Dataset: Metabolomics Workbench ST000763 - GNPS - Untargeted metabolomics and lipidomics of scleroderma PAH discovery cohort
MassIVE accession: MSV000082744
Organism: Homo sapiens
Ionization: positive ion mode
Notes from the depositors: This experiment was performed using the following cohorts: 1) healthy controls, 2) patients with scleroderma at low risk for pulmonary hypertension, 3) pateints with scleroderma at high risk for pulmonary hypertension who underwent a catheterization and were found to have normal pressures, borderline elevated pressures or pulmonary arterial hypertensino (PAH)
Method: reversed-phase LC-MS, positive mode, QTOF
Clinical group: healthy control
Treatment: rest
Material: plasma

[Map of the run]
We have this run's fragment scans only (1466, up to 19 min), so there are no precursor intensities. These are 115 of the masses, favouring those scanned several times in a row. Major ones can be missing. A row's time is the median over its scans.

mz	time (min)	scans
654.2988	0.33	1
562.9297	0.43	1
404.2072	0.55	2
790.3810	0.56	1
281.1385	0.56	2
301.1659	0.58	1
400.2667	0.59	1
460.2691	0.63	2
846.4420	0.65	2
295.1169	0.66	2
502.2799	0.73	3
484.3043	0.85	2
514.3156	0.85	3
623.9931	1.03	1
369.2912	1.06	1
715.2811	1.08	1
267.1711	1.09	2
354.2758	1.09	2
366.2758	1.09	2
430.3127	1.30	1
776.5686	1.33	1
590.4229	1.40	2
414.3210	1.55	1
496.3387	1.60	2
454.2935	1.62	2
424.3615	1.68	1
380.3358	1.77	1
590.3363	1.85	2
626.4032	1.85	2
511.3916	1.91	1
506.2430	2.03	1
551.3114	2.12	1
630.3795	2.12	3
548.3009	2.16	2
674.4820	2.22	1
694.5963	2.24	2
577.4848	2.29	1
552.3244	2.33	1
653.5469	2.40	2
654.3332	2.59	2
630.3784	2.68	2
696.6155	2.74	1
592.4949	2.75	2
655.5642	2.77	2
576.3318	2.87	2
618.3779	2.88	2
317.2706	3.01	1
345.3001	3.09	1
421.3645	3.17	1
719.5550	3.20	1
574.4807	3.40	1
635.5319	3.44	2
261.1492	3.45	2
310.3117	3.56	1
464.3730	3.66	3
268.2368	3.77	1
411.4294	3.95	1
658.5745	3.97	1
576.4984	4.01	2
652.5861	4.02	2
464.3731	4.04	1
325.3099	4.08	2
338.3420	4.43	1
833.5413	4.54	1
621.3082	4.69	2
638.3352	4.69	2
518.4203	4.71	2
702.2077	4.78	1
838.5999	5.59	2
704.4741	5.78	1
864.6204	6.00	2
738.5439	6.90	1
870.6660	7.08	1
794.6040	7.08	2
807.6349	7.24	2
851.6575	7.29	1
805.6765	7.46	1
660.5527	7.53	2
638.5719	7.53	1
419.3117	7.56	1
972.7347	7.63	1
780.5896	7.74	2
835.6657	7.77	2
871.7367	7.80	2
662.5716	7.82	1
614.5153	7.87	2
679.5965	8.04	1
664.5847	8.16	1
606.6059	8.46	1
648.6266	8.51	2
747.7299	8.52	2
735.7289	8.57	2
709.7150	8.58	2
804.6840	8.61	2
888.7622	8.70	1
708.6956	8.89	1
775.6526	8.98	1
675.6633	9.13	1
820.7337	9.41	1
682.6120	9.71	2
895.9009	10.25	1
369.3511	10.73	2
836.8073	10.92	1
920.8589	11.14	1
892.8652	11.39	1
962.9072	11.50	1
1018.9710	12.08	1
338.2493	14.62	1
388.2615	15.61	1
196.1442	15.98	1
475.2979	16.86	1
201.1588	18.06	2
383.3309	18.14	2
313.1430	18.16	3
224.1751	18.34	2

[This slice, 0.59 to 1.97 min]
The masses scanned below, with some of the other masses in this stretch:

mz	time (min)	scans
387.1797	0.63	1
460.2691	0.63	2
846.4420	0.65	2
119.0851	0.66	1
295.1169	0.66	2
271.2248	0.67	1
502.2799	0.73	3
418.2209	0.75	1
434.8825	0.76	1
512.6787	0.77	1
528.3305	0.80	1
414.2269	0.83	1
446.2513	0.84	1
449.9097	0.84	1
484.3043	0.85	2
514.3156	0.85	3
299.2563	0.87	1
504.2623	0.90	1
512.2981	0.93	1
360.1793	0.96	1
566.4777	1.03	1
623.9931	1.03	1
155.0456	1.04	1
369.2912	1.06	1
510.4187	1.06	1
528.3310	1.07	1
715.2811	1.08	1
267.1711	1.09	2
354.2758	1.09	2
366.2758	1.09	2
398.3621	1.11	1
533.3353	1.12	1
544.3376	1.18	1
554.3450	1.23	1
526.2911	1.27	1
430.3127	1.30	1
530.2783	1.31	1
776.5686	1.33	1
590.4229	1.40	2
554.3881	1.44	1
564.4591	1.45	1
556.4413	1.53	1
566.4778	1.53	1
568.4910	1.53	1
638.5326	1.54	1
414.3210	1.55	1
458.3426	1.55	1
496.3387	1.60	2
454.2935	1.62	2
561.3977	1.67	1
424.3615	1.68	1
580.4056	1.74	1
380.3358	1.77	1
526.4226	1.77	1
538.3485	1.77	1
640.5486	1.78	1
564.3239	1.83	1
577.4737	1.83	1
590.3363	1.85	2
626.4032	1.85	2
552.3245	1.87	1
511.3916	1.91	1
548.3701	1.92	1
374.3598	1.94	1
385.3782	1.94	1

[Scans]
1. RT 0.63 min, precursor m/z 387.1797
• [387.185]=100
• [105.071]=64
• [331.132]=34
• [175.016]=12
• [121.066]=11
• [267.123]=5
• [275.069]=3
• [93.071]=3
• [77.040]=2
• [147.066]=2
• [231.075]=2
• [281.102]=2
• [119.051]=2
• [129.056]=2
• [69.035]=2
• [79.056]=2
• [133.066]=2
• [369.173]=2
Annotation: Small ions: 121.066 C8H9O+, 105.071 C8H9+.

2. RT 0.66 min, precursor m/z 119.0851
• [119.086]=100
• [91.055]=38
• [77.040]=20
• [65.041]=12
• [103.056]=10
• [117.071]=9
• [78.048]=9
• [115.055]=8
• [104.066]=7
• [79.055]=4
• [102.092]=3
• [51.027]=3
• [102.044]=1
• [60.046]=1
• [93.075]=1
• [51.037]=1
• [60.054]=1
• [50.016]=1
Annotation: Ion formula probably C9H11+. Possibly formed in the source.

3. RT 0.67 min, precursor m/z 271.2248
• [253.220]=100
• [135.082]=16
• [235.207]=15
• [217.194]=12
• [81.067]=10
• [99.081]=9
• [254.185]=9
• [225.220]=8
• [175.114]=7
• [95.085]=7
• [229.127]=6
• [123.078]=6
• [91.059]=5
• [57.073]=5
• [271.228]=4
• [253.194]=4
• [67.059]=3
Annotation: Ion formula C16H31O3+; adduct and structure open. This scan alone may not settle the call.

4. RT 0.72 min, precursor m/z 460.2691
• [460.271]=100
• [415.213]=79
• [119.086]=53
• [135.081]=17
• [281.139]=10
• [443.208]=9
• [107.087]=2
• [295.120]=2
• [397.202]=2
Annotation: Ion formula probably C26H38NO6+.
Peak assignments:
- 119.086 C9H11+
- 135.081 C9H11O+
- 281.139 C15H21O5+
- 415.213 C24H31O6+
- 460.271 precursor

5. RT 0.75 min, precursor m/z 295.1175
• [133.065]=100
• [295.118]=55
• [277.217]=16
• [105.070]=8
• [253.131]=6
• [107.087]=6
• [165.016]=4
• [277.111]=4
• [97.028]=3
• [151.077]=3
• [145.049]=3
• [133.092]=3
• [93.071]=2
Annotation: Ion formula probably C15H19O6+. This scan alone may not settle the call.
Peak assignments:
- 105.070 C8H9+
- 133.065 C9H9O+
- 295.118 precursor

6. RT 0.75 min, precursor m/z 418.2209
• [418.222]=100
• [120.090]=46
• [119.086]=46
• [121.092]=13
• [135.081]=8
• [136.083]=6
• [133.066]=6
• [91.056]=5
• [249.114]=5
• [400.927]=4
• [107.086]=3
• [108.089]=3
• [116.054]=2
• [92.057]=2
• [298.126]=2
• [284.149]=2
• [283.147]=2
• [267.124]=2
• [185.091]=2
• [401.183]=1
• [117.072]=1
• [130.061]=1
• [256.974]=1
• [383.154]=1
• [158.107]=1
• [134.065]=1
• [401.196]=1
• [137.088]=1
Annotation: Ion formula probably C23H32NO6+. The call may need more than this one scan.

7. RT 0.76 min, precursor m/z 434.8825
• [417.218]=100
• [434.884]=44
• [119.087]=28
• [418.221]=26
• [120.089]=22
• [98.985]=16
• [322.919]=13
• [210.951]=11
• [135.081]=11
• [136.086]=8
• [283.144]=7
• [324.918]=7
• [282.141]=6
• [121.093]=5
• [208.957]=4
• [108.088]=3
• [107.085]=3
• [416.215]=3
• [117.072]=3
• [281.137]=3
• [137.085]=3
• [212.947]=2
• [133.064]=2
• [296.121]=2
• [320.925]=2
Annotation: Reads as inorganic or metal-containing ion. This scan alone may not settle the call.

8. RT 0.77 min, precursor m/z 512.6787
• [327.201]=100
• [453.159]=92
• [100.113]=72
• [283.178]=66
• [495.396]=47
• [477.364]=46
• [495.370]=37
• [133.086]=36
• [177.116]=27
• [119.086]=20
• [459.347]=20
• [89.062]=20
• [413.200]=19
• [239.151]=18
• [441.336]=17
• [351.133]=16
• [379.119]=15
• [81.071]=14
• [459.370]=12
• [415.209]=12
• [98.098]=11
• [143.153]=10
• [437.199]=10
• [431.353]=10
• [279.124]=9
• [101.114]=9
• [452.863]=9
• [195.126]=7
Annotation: Small ions: 119.086 C9H11+, 100.113 C6H14N+, 81.071 C6H9+.

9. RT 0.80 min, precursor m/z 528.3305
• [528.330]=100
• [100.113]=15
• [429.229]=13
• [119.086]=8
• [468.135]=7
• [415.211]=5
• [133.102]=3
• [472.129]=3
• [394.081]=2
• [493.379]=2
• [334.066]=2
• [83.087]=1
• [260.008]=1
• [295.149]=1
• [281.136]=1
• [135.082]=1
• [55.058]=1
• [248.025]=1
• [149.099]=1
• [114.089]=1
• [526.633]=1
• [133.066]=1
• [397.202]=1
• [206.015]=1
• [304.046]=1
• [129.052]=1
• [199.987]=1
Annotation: Small ions: 133.102 C10H13+, 119.086 C9H11+, 100.113 C6H14N+, 83.087 C6H11+.

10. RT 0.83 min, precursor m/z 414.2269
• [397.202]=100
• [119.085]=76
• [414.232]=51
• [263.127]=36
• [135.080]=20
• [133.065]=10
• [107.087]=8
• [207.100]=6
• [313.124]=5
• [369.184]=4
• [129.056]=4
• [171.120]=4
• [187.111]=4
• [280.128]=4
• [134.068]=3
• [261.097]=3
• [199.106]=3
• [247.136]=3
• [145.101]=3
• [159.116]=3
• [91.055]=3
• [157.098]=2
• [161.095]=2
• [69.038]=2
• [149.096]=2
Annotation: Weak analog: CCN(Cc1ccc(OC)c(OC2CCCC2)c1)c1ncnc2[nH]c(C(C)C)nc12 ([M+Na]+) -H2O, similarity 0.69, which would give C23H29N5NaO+. Losses from the precursor: NH3 to 397.202. Small ions: 119.085 C9H11+, 107.087 C8H11+.

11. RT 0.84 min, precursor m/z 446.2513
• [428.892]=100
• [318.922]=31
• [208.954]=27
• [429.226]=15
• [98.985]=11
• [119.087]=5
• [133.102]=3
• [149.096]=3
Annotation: Losses from the precursor: NH3 to 429.226. Small ions: 119.087 C9H11+.

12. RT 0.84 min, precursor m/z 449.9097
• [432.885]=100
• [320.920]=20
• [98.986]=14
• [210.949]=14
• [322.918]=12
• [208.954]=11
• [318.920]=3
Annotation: Reads as inorganic or metal-containing ion.

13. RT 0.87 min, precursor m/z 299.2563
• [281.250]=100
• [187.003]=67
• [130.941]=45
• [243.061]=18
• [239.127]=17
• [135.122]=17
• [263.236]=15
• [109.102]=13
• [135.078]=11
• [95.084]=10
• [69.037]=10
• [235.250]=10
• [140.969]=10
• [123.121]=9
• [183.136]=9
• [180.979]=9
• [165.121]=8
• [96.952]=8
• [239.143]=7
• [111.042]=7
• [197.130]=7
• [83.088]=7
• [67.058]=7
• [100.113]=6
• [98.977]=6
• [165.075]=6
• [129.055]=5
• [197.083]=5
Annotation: Ion formula C18H35O3+; adduct and structure open. This scan alone may not settle the call.

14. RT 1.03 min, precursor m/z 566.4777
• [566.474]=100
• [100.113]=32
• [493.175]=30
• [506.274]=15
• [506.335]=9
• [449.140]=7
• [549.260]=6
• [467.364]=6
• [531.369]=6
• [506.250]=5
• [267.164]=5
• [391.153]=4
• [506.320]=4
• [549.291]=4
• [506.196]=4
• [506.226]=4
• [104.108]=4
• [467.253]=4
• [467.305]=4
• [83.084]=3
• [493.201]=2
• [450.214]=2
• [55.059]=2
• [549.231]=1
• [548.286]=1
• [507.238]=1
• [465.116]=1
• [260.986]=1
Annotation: Small ions: 104.108 C5H14NO+, 100.113 C6H14N+.

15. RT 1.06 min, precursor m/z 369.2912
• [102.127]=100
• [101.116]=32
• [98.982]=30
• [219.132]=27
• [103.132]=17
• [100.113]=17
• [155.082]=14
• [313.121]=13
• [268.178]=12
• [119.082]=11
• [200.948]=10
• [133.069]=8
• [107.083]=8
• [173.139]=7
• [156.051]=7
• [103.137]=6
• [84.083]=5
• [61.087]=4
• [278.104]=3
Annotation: Small ions: 102.127 C6H16N+.

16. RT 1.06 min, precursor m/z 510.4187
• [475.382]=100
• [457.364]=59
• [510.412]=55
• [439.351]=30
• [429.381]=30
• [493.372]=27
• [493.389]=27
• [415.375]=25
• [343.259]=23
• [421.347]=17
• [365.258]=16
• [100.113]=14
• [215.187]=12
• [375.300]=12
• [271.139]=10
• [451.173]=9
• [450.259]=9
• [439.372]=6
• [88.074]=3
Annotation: Losses from the precursor: H2O + NH3 to 475.382. Small ions: 100.113 C6H14N+.

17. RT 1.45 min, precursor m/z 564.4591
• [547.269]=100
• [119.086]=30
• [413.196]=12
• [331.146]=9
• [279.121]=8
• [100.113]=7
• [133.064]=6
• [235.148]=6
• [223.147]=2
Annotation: Small ions: 119.086 C9H11+, 100.113 C6H14N+.

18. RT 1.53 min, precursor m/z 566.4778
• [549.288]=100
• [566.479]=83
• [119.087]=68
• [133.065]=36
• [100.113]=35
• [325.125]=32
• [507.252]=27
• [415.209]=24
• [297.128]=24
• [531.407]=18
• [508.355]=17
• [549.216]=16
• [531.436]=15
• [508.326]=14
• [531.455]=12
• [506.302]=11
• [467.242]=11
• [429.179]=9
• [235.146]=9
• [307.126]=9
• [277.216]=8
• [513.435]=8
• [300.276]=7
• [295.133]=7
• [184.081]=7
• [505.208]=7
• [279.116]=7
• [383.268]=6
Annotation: Small ions: 119.087 C9H11+, 100.113 C6H14N+.

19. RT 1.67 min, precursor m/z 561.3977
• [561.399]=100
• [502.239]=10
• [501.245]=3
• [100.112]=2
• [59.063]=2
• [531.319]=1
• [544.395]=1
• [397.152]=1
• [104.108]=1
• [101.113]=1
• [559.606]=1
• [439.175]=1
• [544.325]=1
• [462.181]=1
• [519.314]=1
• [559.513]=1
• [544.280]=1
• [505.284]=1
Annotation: Ion formula C28H58NaO9+; adduct and structure open. Another ion of the same compound would help confirm this.

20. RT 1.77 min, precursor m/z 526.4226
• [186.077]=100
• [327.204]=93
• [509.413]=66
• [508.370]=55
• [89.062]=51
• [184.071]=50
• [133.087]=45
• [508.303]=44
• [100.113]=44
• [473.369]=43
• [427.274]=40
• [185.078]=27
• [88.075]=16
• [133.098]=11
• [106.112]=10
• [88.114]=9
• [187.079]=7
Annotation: Small ions: 133.087 C6H13O3+, 100.113 C6H14N+. Often a marker: 133.087 (polyethylene glycol unit); isomers are possible.

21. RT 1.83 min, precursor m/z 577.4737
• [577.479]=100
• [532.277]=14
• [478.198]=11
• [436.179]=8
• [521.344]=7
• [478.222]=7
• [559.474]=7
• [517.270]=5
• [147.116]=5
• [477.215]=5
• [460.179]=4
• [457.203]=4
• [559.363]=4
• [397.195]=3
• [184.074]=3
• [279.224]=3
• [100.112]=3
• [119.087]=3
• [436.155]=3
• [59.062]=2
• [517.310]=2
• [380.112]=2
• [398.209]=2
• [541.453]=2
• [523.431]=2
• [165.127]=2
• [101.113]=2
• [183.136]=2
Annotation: Losses from the precursor: 2 H2O to 541.453. Small ions: 100.112 C6H14N+.

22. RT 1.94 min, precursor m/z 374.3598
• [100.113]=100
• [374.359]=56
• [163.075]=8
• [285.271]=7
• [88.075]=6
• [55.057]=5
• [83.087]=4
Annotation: Candidate ion formulas, none certain: C22H48NO3+, score 0.29. Small ions: 100.113 C6H14N+, 88.075 C4H10NO+.

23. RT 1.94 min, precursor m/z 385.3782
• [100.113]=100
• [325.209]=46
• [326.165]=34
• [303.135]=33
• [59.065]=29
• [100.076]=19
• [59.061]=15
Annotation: Small ions: 100.076 C5H10NO+, 59.061 C2H7N2+.

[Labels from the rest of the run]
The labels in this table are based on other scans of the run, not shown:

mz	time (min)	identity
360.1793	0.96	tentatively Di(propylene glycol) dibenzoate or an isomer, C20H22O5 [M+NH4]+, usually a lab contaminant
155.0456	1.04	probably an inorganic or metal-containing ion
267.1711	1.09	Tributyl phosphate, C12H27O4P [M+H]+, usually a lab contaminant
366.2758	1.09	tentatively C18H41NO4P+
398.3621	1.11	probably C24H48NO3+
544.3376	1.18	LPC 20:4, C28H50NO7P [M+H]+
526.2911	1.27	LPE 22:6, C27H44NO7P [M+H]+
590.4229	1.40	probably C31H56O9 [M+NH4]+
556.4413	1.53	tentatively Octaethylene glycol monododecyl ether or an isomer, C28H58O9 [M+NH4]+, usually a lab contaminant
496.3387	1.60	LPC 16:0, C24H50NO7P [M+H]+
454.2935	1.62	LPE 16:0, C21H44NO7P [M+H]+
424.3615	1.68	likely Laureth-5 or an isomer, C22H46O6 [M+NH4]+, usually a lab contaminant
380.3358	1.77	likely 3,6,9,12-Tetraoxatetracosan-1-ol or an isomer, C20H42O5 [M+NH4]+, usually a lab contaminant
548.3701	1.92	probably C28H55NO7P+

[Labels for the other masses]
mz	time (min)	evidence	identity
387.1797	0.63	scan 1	unknown
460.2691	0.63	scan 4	tentatively C26H38NO6+
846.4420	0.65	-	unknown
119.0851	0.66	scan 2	tentatively C9H11+
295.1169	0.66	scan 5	tentatively C15H19O6+
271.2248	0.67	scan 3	probably C16H31O3+
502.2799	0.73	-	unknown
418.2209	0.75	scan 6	tentatively C23H32NO6+
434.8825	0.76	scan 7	probably an inorganic or metal-containing ion
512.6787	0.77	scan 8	unknown
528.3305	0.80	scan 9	unknown
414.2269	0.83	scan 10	unknown
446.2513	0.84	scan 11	unknown
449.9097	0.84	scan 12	probably an inorganic or metal-containing ion
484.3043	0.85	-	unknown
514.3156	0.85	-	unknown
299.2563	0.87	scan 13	probably C18H35O3+
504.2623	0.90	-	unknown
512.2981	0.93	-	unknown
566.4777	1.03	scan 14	unknown
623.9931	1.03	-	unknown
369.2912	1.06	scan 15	unknown
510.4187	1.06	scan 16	unknown
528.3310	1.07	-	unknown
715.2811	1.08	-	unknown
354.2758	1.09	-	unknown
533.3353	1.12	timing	probably [2M+H]+ of the molecule that gives 267.1711 (Tributyl phosphate), usually a lab contaminant
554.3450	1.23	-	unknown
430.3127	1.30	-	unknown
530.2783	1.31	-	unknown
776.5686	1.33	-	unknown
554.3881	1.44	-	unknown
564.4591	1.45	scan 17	unknown
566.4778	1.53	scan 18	unknown
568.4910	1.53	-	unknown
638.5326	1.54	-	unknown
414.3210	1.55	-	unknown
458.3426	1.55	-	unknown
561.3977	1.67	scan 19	probably C28H58NaO9+
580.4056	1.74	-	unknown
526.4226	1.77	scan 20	unknown
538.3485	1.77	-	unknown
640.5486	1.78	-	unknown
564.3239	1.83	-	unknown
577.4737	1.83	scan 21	unknown
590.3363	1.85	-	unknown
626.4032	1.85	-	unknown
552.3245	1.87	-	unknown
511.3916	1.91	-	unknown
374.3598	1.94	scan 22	unknown
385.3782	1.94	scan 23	unknown

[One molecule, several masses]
- At 1.09 min, 2 masses probably come from one molecule, Tributyl phosphate (C12H27O4P), usually a lab contaminant: 267.1711 [M+H]+ and 533.3353 [2M+H]+.